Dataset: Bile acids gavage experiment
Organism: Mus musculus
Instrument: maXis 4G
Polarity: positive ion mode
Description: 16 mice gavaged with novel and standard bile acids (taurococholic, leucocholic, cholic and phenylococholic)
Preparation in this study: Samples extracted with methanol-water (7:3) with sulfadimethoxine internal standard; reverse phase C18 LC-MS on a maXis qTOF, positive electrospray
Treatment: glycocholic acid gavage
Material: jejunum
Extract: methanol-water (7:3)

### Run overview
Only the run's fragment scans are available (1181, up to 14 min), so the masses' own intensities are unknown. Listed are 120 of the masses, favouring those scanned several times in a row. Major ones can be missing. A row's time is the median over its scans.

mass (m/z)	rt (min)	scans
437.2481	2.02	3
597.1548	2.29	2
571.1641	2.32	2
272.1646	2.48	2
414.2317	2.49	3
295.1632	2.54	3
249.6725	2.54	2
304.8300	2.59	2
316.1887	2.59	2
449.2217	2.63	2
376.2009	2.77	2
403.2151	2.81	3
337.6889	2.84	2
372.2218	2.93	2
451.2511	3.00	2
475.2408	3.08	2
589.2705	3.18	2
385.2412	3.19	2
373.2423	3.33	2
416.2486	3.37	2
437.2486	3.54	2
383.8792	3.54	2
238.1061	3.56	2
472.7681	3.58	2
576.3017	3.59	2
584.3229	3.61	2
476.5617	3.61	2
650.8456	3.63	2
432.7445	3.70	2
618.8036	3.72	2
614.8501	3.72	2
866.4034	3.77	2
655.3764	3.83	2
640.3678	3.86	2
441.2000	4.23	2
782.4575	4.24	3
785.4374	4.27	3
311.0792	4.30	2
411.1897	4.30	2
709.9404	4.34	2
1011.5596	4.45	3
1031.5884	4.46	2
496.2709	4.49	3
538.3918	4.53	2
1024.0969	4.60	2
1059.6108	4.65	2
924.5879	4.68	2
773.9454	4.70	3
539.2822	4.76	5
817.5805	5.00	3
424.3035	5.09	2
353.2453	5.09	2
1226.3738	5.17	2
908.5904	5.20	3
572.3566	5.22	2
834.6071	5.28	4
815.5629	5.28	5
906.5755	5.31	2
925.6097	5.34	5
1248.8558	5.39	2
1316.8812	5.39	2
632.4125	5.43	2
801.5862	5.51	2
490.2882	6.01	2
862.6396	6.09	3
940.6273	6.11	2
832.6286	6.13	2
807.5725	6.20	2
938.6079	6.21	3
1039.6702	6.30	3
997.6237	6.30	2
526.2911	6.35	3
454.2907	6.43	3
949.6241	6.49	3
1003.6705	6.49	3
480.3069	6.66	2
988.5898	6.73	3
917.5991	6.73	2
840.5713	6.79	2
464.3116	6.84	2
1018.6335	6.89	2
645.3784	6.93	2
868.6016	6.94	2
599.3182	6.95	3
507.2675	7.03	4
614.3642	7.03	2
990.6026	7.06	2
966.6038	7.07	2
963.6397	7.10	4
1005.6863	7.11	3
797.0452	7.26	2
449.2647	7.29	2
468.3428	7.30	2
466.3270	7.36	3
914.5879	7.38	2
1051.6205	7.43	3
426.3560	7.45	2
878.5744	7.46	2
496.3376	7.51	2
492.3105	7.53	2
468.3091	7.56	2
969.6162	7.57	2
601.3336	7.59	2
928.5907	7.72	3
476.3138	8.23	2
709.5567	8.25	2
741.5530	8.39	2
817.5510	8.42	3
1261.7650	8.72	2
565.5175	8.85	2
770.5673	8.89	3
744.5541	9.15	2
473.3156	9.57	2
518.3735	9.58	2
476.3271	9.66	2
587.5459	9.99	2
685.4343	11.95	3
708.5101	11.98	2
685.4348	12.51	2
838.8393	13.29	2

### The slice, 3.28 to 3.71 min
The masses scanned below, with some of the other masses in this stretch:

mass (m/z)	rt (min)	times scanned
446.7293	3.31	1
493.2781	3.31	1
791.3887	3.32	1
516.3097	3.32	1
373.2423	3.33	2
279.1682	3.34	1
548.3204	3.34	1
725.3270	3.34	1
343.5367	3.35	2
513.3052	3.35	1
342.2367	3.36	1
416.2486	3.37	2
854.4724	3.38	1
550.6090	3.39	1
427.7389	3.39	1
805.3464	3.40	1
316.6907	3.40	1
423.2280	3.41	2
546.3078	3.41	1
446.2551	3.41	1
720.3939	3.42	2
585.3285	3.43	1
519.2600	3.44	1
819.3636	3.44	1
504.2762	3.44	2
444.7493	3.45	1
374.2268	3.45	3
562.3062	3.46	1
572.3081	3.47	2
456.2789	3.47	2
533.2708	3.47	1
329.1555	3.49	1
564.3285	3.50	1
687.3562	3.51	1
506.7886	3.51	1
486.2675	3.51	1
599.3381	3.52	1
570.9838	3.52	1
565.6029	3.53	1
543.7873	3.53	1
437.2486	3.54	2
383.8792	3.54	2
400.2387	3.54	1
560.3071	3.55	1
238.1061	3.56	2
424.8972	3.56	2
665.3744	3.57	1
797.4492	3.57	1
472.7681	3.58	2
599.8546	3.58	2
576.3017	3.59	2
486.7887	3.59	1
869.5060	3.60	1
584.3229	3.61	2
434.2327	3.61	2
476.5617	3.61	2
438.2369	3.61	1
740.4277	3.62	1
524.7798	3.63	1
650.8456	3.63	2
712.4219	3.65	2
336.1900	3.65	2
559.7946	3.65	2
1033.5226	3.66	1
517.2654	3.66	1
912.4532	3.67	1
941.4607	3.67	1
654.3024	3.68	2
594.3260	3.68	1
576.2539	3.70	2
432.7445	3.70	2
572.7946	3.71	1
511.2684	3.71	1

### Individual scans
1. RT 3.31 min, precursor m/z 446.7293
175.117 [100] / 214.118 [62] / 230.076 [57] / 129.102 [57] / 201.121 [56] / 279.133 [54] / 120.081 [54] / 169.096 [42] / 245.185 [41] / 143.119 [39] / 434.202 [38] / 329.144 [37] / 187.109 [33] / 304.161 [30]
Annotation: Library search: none. No confident formula. Low-mass fragments fit 143.119 C7H15N2O+, 120.081 C8H10N+. Possible markers: 120.081 (phenylalanine immonium).

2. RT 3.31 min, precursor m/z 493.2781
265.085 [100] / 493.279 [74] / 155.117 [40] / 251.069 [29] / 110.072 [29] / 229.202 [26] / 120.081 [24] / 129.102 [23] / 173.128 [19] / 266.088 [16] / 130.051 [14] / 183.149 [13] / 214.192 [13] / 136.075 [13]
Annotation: Tentatively O=C1C2c3cc(ccc3OC2c2ccc(O)cc2)C2CC(O)=NCCCN1CCCCNCCCN2 or a related isomer (C28H36N4O4, [M+H]+). A better scan would help confirm this. Estimated probability 0.51.
Possible structures for C28H36N4O4 [M+H]+ (probability): O=C1C2c3cc(ccc3OC2c2ccc(O)cc2)C2CC(O)=NCCCN1CCCCNCCCN2, p=0.28; O=C1CC2NCCCNCCCCN(CCCN1)C(=O)C=Cc1ccc(O)c(c1)Oc1ccc2cc1, p=0.10; O=C1CC2NCCCNCCCCN(CCCN1)C(=O)C1c3c(cccc32)OC1c1ccc(O)cc1, p=0.09; O=C1CC2NCCCCNCCCN(CCCN1)C(=O)C1c3cc2ccc3OC1c1ccc(O)cc1, p=0.05; other, p=0.48
Peaks: 110.072 C5H8N3+; 120.081 C8H10N+; 129.102 C6H13N2O+; 136.075 C8H10NO+; 155.117 C8H15N2O+; 173.128 C8H17N2O2+; 183.149 C10H19N2O+; 214.192 C11H24N3O+; 229.202 C11H25N4O+; 265.085 C17H13O3+; 493.279 precursor

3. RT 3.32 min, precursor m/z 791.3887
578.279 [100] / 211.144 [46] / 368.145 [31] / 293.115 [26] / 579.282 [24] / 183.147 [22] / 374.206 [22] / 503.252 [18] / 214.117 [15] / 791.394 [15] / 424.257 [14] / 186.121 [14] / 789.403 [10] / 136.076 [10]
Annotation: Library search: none. No confident formula. Low-mass fragments fit 136.076 C8H10NO+.

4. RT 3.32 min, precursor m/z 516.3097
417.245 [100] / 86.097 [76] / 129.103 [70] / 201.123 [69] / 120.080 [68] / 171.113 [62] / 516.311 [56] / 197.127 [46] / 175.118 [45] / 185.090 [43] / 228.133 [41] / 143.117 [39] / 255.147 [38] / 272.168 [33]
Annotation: C22H42N7O7+; most likely C22H41N7O7 as [M+H]+. No structure assigned. A better scan would help confirm this. Estimated probability 0.73.
Peaks: 86.097 C5H12N+; 120.080 C8H10N+; 129.103 C6H13N2O+; 143.117 C7H15N2O+; 171.113 C8H15N2O2+; 185.090 C6H11N5O2+•; 197.127 C8H15N5O+•; 201.123 C9H17N2O3+; 228.133 C10H18N3O3+; 417.245 C17H33N6O6+; 516.311 precursor

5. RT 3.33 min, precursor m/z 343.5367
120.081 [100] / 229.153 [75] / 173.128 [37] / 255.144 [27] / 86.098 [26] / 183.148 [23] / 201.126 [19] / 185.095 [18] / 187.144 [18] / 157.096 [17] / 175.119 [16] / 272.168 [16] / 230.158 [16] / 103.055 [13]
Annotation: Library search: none. No confident formula. Low-mass fragments fit 120.081 C8H10N+, 103.055 C8H7+. Possible markers: 120.081 (phenylalanine immonium).

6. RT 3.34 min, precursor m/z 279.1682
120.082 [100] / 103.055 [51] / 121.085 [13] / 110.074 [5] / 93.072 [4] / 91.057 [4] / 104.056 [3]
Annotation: Best ion formula, uncertain: C15H23N2O3+. A better scan would help confirm this.

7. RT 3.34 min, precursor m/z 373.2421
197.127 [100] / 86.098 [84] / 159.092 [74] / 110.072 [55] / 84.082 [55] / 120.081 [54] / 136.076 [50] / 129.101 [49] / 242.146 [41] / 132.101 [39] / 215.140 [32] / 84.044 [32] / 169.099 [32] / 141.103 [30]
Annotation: Composition C17H33N4O5+; not identified further. A better scan would help confirm this.

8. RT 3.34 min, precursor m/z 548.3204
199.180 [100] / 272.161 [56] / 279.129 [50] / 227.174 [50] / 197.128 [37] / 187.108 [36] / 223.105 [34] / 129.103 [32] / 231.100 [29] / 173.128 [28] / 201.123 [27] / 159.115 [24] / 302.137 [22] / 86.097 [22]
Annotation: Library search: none. No confident formula. Low-mass fragments fit 129.103 C6H13N2O+, 86.097 C5H12N+. Possible markers: 86.097 (leucine or isoleucine immonium).

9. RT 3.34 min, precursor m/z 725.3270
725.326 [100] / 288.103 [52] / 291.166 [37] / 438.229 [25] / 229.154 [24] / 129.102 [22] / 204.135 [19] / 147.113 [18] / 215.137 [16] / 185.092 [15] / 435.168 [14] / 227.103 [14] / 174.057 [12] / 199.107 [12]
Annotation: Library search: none. No confident formula. Low-mass fragments fit 147.113 C6H15N2O2+.

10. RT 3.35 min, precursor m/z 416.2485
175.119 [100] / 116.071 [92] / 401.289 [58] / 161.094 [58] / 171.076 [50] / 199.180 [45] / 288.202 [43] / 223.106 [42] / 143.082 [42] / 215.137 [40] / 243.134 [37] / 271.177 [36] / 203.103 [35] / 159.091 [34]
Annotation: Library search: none. No confident formula. Low-mass fragments fit 171.076 C7H11N2O3+, 116.071 C5H10NO2+.

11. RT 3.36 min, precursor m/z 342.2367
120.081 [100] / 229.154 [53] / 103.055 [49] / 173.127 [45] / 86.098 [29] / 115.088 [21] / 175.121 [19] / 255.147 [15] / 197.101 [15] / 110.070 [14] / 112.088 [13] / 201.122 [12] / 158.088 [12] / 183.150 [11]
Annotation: C17H32N3O4+; most likely C17H31N3O4 as [M+H]+. No structure assigned. A better scan would help confirm this. Estimated probability 0.71.
Possible structures for C17H31N3O4 [M+H]+ (probability): diprotin A, CCC(C)C(N)C(=O)N1CCCC1C(=O)NC(C(=O)O)C(C)CC, p=0.17; Ile-Leu-Pro, CCC(C)C(N)C(=O)NC(CC(C)C)C(=O)N1CCCC1C(=O)O, p=0.04; Leu-Pro-Ile, CCC(C)C(NC(=O)C1CCCN1C(=O)C(N)CC(C)C)C(=O)O, p=0.04; Leu-Leu-Pro, CC(C)CC(N)C(=O)NC(CC(C)C)C(=O)N1CCCC1C(=O)O, p=0.04; Ile-Pro-Leu, CCC(C)C(N)C(=O)N1CCCC1C(=O)NC(CC(C)C)C(=O)O, p=0.04; other, p=0.67
Peaks: 103.055 C8H7+; 120.081 C8H10N+; 173.127 C8H17N2O2+; 183.150 C10H19N2O+; 229.154 C11H21N2O3+; 255.147 C13H21NO4+•

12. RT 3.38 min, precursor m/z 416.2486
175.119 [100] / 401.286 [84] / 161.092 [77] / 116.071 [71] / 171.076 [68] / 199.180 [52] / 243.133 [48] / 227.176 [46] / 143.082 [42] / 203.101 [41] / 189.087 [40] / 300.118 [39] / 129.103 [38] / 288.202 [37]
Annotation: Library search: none. No confident formula. Low-mass fragments fit 171.076 C7H11N2O3+, 161.092 C6H13N2O3+, 129.103 C6H13N2O+, 116.071 C5H10NO2+.

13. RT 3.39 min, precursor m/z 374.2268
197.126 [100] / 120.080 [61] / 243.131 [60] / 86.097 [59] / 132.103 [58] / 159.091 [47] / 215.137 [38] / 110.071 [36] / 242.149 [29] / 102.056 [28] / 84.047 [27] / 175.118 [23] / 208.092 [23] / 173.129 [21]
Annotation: Best ion formula, uncertain: C17H32N3O6+.

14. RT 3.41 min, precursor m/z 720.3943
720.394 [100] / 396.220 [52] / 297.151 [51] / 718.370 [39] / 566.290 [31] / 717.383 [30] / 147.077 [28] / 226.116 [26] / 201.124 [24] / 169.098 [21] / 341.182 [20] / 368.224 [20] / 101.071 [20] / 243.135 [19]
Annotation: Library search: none. No confident formula. Low-mass fragments fit 101.071 C4H9N2O+.

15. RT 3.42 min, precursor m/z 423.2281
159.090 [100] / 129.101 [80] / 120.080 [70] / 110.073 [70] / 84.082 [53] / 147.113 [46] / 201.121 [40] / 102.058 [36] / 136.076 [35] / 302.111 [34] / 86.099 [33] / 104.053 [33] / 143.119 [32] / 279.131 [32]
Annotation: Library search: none. No confident formula. Low-mass fragments fit 147.113 C6H15N2O2+, 143.119 C7H15N2O+, 84.082 C5H10N+. Possible markers: 84.082 (lysine or pipecolate immonium).

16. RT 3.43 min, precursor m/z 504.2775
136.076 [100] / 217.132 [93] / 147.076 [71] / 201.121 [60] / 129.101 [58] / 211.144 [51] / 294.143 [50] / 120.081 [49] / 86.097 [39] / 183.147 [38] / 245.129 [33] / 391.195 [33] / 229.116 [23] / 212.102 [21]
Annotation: Best ion formula, uncertain: C25H38N5O6+. A better scan would help confirm this. Estimated probability 0.64.
Peaks: 86.097 C5H12N+; 120.081 C8H10N+; 129.101 C6H13N2O+; 136.076 C8H10NO+; 147.076 C5H11N2O3+; 211.144 C11H19N2O2+; 212.102 C9H14N3O3+; 229.116 C5H17N4O6+; 245.129 C14H17N2O2+

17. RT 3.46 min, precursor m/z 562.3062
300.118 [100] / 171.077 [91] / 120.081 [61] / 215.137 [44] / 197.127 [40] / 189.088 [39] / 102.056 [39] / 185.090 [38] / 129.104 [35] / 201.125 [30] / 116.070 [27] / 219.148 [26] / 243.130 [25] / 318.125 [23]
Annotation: Best ion formula, uncertain: C24H44N5O10+. Estimated probability 0.72.
Peaks: 116.070 C5H10NO2+; 120.081 C8H10N+; 171.077 C7H11N2O3+; 185.090 C6H11N5O2+•; 189.088 C10H11N3O+•; 197.127 C8H15N5O+•; 201.125 C12H15N3+•; 243.130 C6H19N4O6+; 300.118 C12H18N3O6+; 318.125 C7H20N5O9+

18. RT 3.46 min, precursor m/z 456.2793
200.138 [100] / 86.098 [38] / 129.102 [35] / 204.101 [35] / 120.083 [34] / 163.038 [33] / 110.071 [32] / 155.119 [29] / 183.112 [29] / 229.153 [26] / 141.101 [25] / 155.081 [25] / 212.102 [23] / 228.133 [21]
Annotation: Best ion formula, uncertain: C21H38N5O6+. A better scan would help confirm this. Estimated probability 0.68.
Peaks: 110.071 C5H8N3+; 129.102 C6H13N2O+; 141.101 C7H13N2O+; 155.081 C7H11N2O2+; 155.119 C8H15N2O+; 163.038 C9H7O3+; 183.112 C9H15N2O2+; 200.138 C9H18N3O2+; 204.101 C12H14NO2+; 212.102 C9H14N3O3+; 228.133 C10H18N3O3+

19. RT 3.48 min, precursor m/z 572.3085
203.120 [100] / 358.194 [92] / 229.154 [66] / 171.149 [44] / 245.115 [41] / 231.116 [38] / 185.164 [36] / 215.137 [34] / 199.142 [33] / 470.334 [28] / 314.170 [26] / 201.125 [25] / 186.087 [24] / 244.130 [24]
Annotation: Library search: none. No confident formula.

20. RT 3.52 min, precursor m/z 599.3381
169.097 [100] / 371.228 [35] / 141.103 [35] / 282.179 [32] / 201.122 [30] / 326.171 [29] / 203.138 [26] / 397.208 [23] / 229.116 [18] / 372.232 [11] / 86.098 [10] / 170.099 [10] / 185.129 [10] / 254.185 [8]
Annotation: C27H47N6O9+; most likely C27H46N6O9 as [M+H]+. No structure assigned. Estimated probability 0.97. Class: Polypeptides.
Peaks: 141.103 C7H13N2O+; 169.097 C8H13N2O2+; 185.129 C9H17N2O2+; 229.116 C8H15N5O3+•; 326.171 C15H24N3O5+; 397.208 C18H29N4O6+

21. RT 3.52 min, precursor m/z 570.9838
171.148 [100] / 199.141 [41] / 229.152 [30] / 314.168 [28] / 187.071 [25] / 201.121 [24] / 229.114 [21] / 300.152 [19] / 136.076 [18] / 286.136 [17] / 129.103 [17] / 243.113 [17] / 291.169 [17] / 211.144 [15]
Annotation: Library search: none. No confident formula. Low-mass fragments fit 136.076 C8H10NO+, 129.103 C6H13N2O+. Possible markers: 136.076 (tyrosine immonium).

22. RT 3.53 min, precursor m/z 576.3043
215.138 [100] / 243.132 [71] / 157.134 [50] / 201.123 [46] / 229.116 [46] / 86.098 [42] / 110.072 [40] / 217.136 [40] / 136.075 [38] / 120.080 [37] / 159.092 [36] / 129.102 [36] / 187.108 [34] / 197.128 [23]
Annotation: C25H46N5O8S+; most likely C25H45N5O8S as [M+H]+. No structure assigned. A better scan would help confirm this. Estimated probability 0.88.
Peaks: 110.072 C5H8N3+; 120.080 C8H10N+; 129.102 C6H13N2O+; 136.075 C8H10NO+; 157.134 C8H17N2O+; 159.092 C10H11N2+; 187.108 C8H15N2O3+; 197.128 C10H17N2O2+; 201.123 C9H17N2O3+; 215.138 C10H19N2O3+; 217.136 C10H21N2OS+; 229.116 C8H15N5O3+•; 243.132 C9H17N5O3+•

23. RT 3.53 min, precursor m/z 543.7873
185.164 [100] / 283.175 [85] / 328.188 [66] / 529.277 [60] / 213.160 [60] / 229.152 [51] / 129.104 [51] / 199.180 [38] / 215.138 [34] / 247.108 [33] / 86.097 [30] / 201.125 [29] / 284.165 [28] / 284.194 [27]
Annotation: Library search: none. No confident formula. Low-mass fragments fit 86.097 C5H12N+. Possible markers: 86.097 (leucine or isoleucine immonium).

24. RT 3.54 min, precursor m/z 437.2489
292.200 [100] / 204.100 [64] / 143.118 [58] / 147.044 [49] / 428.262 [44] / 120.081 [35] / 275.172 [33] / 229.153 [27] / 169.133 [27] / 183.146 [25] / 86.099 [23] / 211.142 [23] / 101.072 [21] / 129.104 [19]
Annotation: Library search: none. No confident formula. Low-mass fragments fit 120.081 C8H10N+, 101.072 C4H9N2O+. Possible markers: 120.081 (phenylalanine immonium).

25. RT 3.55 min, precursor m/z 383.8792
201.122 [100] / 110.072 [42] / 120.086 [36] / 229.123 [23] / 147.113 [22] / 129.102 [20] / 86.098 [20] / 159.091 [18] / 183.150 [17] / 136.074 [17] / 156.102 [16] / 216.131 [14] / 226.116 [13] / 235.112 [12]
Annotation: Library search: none. No confident formula. Low-mass fragments fit 159.091 C10H11N2+, 147.113 C6H15N2O2+. Possible markers: 159.091 (tryptophan immonium).

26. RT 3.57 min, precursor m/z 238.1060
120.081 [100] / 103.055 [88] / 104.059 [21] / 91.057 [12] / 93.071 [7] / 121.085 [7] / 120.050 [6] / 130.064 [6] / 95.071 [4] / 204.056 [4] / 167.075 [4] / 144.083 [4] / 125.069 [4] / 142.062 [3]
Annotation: C12H16NO4+; most likely C12H15NO4 as [M+H]+. No structure assigned. A better scan would help confirm this. Estimated probability 0.87.
Peaks: 103.055 C8H7+; 120.081 C8H10N+

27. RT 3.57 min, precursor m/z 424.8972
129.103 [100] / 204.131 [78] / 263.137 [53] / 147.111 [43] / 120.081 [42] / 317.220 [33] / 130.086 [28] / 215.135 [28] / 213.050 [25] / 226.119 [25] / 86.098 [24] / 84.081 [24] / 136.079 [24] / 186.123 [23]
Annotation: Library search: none. No confident formula. Low-mass fragments fit 129.103 C6H13N2O+, 120.081 C8H10N+, 84.081 C5H10N+. Possible markers: 120.081 (phenylalanine immonium), 84.081 (lysine or pipecolate immonium).

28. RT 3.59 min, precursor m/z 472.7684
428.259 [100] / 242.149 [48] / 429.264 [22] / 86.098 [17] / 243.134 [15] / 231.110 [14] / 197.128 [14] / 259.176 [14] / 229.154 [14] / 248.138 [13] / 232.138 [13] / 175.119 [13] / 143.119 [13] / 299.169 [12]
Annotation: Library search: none. No confident formula.

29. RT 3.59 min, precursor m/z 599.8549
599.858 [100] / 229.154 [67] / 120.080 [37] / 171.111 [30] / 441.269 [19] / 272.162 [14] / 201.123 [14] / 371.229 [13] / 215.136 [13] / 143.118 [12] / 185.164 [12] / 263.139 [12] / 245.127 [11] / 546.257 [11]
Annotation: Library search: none. No confident formula. Low-mass fragments fit 120.080 C8H10N+. Possible markers: 120.080 (phenylalanine immonium).

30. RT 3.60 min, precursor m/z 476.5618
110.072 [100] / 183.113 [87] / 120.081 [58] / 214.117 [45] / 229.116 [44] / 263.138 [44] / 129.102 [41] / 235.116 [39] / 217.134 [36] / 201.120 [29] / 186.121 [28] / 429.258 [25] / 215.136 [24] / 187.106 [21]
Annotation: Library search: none. No confident formula. Low-mass fragments fit 120.081 C8H10N+. Possible markers: 120.081 (phenylalanine immonium).

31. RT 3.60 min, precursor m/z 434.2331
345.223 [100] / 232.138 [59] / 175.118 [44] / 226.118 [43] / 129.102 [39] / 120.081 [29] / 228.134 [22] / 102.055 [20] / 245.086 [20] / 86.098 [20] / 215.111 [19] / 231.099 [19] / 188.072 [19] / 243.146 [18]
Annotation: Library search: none. No confident formula. Low-mass fragments fit 120.081 C8H10N+, 102.055 C4H8NO2+. Possible markers: 120.081 (phenylalanine immonium).

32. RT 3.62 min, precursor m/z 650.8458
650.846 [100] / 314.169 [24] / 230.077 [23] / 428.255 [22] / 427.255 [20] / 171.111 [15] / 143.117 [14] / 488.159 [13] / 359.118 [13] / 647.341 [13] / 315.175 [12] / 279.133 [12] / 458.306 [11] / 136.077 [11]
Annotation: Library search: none. No confident formula.

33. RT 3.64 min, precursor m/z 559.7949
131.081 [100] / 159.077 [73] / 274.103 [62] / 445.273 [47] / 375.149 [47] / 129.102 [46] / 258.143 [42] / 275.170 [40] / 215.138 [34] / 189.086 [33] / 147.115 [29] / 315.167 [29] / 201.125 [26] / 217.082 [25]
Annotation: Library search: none. No confident formula. Low-mass fragments fit 131.081 C5H11N2O2+.

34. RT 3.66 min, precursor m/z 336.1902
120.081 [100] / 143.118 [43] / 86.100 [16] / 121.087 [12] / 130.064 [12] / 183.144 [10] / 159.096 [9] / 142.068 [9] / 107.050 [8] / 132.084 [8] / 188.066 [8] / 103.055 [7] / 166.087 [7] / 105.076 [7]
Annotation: C17H26N3O4+; most likely C17H25N3O4 as [M+H]+. No structure assigned. Estimated probability 0.75.
Possible structures for C17H25N3O4 [M+H]+ (probability): Gly-Leu-Phe, CC(C)CC(NC(=O)CN)C(=O)NC(Cc1ccccc1)C(=O)O, p=0.34; Leu-Gly-Phe, CC(C)CC(N)C(=O)NCC(=O)NC(Cc1ccccc1)C(=O)O, p=0.10; Val-Ala-Phe, CC(NC(=O)C(N)C(C)C)C(=O)NC(Cc1ccccc1)C(=O)O, p=0.05; Gly-Ile-Phe, CCC(C)C(NC(=O)CN)C(=O)NC(Cc1ccccc1)C(=O)O, p=0.03; other, p=0.48
Peaks: 103.055 C8H7+; 107.050 C7H7O+; 120.081 C8H10N+; 130.064 C9H8N+; 143.118 C7H15N2O+; 166.087 C9H12NO2+; 188.066 C6H10N3O4+

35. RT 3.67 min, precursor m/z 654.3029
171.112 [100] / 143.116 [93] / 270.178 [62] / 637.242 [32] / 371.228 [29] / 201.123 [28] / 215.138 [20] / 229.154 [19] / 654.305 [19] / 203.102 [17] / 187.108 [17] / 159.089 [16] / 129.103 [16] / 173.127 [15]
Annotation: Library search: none. No confident formula. Low-mass fragments fit 129.103 C6H13N2O+.

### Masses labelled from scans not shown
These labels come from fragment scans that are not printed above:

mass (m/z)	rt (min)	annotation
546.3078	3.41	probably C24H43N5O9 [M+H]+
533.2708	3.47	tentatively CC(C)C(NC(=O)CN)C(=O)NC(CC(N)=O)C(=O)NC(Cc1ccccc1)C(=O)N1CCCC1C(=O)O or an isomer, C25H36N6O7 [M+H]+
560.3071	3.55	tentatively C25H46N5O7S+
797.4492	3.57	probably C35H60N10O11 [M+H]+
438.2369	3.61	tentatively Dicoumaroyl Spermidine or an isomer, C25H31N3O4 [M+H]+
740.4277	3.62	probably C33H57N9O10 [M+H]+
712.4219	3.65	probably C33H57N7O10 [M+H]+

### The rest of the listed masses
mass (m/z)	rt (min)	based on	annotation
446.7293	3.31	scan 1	unknown
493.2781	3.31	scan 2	tentatively O=C1C2c3cc(ccc3OC2c2ccc(O)cc2)C2CC(O)=NCCCN1CCCCNCCCN2 or an isomer, C28H36N4O4 [M+H]+
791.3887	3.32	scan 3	unknown
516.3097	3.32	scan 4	probably C22H41N7O7 [M+H]+
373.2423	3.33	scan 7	probably C17H33N4O5+
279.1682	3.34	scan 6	tentatively C15H23N2O3+
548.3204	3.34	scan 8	unknown
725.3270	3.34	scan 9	unknown
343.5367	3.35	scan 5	unknown
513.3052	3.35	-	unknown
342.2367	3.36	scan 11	probably C17H31N3O4 [M+H]+
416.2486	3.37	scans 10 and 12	unknown
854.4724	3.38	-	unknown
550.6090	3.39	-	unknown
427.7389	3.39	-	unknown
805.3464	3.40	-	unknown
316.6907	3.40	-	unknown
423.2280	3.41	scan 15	unknown
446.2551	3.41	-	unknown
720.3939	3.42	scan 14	unknown
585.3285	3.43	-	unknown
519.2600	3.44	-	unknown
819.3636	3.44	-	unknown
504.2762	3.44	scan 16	tentatively C25H38N5O6+
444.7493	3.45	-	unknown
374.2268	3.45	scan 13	tentatively C17H32N3O6+
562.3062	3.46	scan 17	tentatively C24H44N5O10+
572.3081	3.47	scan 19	unknown
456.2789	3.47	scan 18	tentatively C21H38N5O6+
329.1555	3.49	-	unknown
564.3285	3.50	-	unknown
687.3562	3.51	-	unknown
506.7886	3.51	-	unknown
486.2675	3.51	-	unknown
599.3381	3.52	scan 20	probably C27H46N6O9 [M+H]+
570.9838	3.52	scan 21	unknown
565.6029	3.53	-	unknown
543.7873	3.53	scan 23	unknown
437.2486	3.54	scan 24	unknown
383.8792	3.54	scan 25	unknown
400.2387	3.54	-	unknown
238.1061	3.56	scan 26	probably C12H15NO4 [M+H]+
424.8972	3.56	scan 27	unknown
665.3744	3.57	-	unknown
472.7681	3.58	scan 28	unknown
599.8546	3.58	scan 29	unknown
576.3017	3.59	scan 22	probably C25H45N5O8S [M+H]+
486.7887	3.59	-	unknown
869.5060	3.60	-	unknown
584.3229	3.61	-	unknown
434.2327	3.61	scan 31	unknown
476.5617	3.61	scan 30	unknown
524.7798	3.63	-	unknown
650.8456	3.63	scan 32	unknown
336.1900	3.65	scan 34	probably C17H25N3O4 [M+H]+
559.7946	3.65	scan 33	unknown
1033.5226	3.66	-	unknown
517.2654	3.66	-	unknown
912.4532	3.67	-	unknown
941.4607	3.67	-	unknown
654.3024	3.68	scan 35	unknown
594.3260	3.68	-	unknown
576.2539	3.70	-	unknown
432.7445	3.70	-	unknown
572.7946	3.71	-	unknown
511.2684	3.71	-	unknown